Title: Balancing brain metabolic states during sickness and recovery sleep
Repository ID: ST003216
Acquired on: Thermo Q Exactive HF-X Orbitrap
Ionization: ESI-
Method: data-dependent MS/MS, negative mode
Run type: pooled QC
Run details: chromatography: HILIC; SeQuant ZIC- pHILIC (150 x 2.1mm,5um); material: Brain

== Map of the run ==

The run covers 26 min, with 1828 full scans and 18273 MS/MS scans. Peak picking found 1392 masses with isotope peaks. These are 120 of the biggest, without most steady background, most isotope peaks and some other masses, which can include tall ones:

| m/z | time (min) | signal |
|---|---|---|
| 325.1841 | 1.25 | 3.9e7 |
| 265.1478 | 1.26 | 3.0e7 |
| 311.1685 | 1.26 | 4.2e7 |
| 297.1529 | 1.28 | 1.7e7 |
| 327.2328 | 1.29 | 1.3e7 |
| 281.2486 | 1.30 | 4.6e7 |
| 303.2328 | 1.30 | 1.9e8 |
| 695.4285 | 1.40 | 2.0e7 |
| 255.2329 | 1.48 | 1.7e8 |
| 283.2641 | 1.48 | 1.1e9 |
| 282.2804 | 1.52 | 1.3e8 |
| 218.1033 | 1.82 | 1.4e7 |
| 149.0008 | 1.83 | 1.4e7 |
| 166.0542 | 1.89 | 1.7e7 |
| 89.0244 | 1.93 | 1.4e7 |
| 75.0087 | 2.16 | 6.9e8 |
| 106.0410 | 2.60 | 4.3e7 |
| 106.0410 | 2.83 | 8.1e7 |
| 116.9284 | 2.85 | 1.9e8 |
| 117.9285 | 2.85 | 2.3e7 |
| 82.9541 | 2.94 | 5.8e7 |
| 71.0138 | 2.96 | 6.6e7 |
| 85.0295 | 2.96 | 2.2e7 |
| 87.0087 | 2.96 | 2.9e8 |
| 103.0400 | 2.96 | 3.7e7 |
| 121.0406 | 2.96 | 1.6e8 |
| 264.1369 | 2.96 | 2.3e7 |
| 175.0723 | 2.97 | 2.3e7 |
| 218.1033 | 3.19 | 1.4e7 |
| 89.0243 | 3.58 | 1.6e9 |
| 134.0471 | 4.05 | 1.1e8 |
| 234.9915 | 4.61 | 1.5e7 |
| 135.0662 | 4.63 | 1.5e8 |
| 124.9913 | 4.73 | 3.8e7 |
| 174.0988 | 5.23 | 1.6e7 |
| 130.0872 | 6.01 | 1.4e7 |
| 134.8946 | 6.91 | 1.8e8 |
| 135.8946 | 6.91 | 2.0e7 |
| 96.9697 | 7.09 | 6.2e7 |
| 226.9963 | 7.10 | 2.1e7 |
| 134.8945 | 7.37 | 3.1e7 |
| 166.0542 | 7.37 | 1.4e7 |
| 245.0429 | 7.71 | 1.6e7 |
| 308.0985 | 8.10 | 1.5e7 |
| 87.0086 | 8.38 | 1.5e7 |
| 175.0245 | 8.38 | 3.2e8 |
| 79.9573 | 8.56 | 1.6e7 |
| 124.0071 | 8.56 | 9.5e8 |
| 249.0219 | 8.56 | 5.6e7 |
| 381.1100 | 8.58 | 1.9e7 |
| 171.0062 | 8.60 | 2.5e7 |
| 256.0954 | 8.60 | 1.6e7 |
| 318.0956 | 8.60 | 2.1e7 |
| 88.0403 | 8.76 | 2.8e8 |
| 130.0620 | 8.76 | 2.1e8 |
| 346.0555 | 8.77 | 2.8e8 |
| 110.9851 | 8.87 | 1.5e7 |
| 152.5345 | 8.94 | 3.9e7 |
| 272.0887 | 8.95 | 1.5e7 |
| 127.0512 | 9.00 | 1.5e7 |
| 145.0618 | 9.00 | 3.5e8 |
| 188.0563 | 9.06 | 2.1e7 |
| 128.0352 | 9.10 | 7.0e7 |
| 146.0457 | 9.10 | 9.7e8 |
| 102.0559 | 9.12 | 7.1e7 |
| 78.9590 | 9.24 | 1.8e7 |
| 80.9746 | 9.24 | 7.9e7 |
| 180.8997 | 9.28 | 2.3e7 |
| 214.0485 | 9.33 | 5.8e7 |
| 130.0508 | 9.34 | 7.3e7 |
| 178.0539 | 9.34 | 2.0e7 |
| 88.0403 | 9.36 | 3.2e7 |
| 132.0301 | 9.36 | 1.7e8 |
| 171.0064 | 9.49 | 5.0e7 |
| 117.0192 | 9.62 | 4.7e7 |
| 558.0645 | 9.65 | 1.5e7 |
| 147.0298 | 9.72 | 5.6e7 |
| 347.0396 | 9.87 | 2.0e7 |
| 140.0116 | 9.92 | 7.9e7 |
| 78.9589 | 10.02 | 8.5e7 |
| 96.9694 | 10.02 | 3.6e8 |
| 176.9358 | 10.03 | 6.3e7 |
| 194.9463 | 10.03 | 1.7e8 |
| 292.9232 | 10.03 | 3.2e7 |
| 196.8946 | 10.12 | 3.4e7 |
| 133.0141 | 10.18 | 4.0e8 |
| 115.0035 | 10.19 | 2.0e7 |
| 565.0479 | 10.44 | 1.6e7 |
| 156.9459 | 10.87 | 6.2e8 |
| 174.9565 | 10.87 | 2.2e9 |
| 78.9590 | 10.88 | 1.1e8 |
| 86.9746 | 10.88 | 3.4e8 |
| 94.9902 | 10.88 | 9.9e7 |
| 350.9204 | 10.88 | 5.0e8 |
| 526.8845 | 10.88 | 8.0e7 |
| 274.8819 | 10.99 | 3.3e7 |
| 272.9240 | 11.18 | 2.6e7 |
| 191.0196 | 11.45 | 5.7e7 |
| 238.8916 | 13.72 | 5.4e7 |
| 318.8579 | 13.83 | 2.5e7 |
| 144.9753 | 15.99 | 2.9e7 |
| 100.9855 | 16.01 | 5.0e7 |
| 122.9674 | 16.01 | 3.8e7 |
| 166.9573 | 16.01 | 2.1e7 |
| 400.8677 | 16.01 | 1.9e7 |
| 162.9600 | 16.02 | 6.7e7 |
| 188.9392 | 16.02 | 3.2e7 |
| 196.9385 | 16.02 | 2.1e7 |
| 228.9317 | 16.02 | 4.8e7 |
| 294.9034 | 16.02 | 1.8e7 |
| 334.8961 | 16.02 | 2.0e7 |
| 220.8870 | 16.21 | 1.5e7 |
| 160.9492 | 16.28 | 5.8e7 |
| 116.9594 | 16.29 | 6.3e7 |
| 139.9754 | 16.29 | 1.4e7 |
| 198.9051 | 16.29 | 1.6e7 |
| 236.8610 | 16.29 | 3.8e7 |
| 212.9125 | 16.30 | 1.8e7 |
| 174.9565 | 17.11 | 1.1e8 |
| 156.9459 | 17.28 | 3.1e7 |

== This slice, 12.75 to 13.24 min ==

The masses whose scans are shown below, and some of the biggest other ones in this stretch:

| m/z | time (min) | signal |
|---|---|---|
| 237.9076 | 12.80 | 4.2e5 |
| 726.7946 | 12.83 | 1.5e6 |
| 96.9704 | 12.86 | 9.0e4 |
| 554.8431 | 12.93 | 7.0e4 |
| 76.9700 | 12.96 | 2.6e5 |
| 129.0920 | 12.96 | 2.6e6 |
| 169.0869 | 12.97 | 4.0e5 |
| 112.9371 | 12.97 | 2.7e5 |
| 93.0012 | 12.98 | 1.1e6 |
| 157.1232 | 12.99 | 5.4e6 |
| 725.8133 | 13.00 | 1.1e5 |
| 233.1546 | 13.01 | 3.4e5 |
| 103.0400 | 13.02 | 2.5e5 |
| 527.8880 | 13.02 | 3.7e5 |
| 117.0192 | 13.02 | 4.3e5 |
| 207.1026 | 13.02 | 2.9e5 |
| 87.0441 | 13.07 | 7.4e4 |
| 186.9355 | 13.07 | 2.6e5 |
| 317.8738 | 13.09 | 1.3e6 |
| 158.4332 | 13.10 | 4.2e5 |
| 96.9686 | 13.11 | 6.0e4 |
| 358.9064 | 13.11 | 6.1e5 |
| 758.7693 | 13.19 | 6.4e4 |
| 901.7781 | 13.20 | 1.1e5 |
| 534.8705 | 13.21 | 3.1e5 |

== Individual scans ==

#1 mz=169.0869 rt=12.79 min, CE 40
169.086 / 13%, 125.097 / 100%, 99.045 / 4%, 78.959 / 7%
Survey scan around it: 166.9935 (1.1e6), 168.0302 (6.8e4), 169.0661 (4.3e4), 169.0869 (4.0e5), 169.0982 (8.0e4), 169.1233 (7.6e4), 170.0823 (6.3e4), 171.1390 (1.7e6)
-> Likely formula C9H14O3 ([M-H]-, ion C9H13O3-).
Peak formulas, by exact mass:
  125.097 C8H13O-
  169.086 precursor

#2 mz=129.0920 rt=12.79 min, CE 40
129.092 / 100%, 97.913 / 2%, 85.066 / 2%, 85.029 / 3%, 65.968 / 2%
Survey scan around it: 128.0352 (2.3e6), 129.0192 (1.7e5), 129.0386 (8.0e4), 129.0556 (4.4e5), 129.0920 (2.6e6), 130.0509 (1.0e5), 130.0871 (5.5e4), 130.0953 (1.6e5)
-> Likely formula C7H14O2 ([M-H]-, ion C7H13O2-).
Candidates for C7H14O2 [M-H]-, with the chance of each:
  2-methylhexanoic acid, CCCCC(C)C(=O)O (35%)
  CCC(C)CCC(=O)O (13%)
  alpha-ethyl valeric acid, CCCC(CC)C(=O)O (9%)
  not listed (43%)
Peak formulas, by exact mass:
  85.029 C4H5O2-
  85.066 C5H9O-
  129.092 precursor

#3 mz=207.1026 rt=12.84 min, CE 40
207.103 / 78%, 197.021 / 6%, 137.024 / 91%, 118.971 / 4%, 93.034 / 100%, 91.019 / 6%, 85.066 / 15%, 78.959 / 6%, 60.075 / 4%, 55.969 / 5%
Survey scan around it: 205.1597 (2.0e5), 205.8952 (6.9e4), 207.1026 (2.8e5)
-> Likely formula C12H16O3 ([M-H]-, ion C12H15O3-). Likely class: Benzene and substituted derivatives.
Candidates for C12H16O3 [M-H]-, with the chance of each:
  Isoamyl salicylate, CC(C)CCOC(=O)c1ccccc1O (32%)
  Amyl salicylate, CCCCCOC(=O)c1ccccc1O (21%)
  2-methylbutyl 2-hydroxybenzoate, CCC(C)COC(=O)c1ccccc1O (4%)
  not listed (43%)
Peak formulas, by exact mass:
  85.066 C5H9O-
  93.034 C6H5O-
  137.024 C7H5O3-
  207.103 precursor

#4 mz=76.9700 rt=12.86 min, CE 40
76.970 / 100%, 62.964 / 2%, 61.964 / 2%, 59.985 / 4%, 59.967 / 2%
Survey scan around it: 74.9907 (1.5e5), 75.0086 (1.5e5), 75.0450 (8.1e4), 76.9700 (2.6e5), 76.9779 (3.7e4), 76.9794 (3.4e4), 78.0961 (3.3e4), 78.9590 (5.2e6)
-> Reads as inorganic or metal-containing ion.

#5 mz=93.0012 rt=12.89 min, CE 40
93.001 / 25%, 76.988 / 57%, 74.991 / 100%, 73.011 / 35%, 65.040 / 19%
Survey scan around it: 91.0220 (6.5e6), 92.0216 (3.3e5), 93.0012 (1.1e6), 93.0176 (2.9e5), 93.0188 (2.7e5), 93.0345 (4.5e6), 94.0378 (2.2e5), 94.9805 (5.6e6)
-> Best ion formula, uncertain: C2H5O2S-. Another ion of the same compound would help confirm this. The spectrum may be mixed.

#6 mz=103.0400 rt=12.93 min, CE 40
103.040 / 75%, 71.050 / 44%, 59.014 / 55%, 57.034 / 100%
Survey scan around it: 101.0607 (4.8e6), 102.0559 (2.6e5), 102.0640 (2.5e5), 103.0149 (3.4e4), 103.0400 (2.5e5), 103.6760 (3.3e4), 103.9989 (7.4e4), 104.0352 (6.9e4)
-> Ion formula C4H7O3-; adduct and structure open.
Peak formulas, by exact mass:
  57.034 C3H5O-
  59.014 C2H3O2-
  103.040 precursor

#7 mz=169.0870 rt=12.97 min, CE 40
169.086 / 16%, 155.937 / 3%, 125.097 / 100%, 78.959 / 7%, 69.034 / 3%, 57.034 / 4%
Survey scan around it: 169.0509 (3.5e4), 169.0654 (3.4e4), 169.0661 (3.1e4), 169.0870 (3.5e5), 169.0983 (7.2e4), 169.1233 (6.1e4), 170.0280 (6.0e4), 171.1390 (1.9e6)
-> Likely formula C9H14O3 ([M-H]-, ion C9H13O3-).
Peak formulas, by exact mass:
  125.097 C8H13O-
  169.086 precursor

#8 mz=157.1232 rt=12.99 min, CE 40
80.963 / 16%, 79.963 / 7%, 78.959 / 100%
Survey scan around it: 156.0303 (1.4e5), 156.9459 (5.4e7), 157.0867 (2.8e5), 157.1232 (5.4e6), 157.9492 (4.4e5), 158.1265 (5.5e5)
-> Best ion formula, uncertain: C9H17O2-. Some main peaks are unassigned, so the spectrum may be mixed. The spectrum may be mixed.

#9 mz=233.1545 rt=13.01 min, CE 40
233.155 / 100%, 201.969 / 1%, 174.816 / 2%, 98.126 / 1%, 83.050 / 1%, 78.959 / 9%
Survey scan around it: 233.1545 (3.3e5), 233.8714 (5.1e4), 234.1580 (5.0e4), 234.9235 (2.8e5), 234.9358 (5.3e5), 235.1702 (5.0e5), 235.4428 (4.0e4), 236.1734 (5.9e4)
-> Best ion formula, uncertain: C15H21O2-.

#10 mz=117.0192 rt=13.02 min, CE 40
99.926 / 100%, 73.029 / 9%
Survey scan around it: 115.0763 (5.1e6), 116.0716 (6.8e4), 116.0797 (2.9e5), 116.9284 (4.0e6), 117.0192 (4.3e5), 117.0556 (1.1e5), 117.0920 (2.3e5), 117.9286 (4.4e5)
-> Ion formula C4H5O4-; adduct and structure open. The spectrum may be mixed.

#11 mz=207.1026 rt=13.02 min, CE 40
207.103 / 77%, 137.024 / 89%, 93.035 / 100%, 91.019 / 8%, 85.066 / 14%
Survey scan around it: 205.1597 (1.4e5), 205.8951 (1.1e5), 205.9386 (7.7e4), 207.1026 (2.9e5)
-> Likely formula C12H16O3 ([M-H]-, ion C12H15O3-). Likely class: Benzene and substituted derivatives.
Candidates for C12H16O3 [M-H]-, with the chance of each:
  Isoamyl salicylate, CC(C)CCOC(=O)c1ccccc1O (32%)
  Amyl salicylate, CCCCCOC(=O)c1ccccc1O (21%)
  2-methylbutyl 2-hydroxybenzoate, CCC(C)COC(=O)c1ccccc1O (4%)
  not listed (43%)
Peak formulas, by exact mass:
  85.066 C5H9O-
  93.035 C6H5O-
  137.024 C7H5O3-
  207.103 precursor

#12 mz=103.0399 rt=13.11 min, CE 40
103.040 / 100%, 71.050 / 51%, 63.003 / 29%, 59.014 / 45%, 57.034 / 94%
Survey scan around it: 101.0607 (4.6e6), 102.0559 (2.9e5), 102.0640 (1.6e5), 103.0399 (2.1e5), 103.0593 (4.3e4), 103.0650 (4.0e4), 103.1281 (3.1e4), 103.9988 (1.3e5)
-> Ion formula C4H7O3-; adduct and structure open.
Peak formulas, by exact mass:
  57.034 C3H5O-
  59.014 C2H3O2-
  103.040 precursor

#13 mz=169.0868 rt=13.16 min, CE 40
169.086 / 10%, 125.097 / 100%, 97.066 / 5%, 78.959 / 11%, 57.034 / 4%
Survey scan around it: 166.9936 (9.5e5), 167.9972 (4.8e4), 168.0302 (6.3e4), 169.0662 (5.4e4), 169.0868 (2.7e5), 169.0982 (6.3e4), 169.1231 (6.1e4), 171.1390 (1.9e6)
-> Likely formula C9H14O3 ([M-H]-, ion C9H13O3-).
Peak formulas, by exact mass:
  57.034 C3H5O-
  97.066 C6H9O-
  125.097 C8H13O-
  169.086 precursor

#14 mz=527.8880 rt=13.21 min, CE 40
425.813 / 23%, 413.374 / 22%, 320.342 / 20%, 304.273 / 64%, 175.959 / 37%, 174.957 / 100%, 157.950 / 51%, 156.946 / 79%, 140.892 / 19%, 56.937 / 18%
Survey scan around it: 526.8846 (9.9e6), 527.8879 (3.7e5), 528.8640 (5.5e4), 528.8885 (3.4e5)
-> Reads as inorganic or metal-containing ion.

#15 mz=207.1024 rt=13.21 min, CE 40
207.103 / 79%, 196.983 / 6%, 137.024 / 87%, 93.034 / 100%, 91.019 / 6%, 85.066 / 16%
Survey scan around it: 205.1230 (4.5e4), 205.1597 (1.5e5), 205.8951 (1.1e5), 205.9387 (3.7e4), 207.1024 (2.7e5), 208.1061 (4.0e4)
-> Likely formula C12H16O3 ([M-H]-, ion C12H15O3-). Likely class: Benzene and substituted derivatives.
Candidates for C12H16O3 [M-H]-, with the chance of each:
  Isoamyl salicylate, CC(C)CCOC(=O)c1ccccc1O (32%)
  Amyl salicylate, CCCCCOC(=O)c1ccccc1O (21%)
  2-methylbutyl 2-hydroxybenzoate, CCC(C)COC(=O)c1ccccc1O (4%)
  not listed (43%)
Peak formulas, by exact mass:
  85.066 C5H9O-
  93.034 C6H5O-
  137.024 C7H5O3-
  207.103 precursor

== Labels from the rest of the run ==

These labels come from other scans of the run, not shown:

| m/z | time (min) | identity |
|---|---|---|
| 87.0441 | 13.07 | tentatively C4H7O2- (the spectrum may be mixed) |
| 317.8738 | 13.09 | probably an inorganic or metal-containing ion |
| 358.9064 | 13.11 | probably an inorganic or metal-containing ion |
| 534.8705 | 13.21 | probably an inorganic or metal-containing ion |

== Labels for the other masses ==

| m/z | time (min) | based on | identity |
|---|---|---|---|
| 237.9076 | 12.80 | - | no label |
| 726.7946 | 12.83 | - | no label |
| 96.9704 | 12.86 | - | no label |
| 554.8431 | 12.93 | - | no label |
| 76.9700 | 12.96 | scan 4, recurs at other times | probably an inorganic or metal-containing ion (perhaps background, or a peak's tail) |
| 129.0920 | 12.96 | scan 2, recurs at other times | probably C7H14O2 [M-H]- (perhaps background, or a peak's tail) |
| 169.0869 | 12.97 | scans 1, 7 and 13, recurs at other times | probably C9H14O3 [M-H]- (perhaps background, or a peak's tail) |
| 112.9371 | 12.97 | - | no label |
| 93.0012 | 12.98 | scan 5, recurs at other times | tentatively C2H5O2S- (the spectrum may be mixed) (perhaps background, or a peak's tail) |
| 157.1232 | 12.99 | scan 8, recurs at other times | tentatively C9H17O2- (the spectrum may be mixed) (perhaps background, or a peak's tail) |
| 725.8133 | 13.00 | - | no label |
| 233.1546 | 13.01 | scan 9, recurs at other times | tentatively C15H21O2- (perhaps background, or a peak's tail) |
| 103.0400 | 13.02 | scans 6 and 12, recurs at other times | C4H7O3- (perhaps background, or a peak's tail) |
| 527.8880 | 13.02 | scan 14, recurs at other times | probably an inorganic or metal-containing ion (perhaps background, or a peak's tail) |
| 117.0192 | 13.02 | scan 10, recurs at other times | probably C4H5O4- (the spectrum may be mixed) (perhaps background, or a peak's tail) |
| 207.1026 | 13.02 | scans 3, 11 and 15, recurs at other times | probably C12H16O3 [M-H]- (perhaps background, or a peak's tail) |
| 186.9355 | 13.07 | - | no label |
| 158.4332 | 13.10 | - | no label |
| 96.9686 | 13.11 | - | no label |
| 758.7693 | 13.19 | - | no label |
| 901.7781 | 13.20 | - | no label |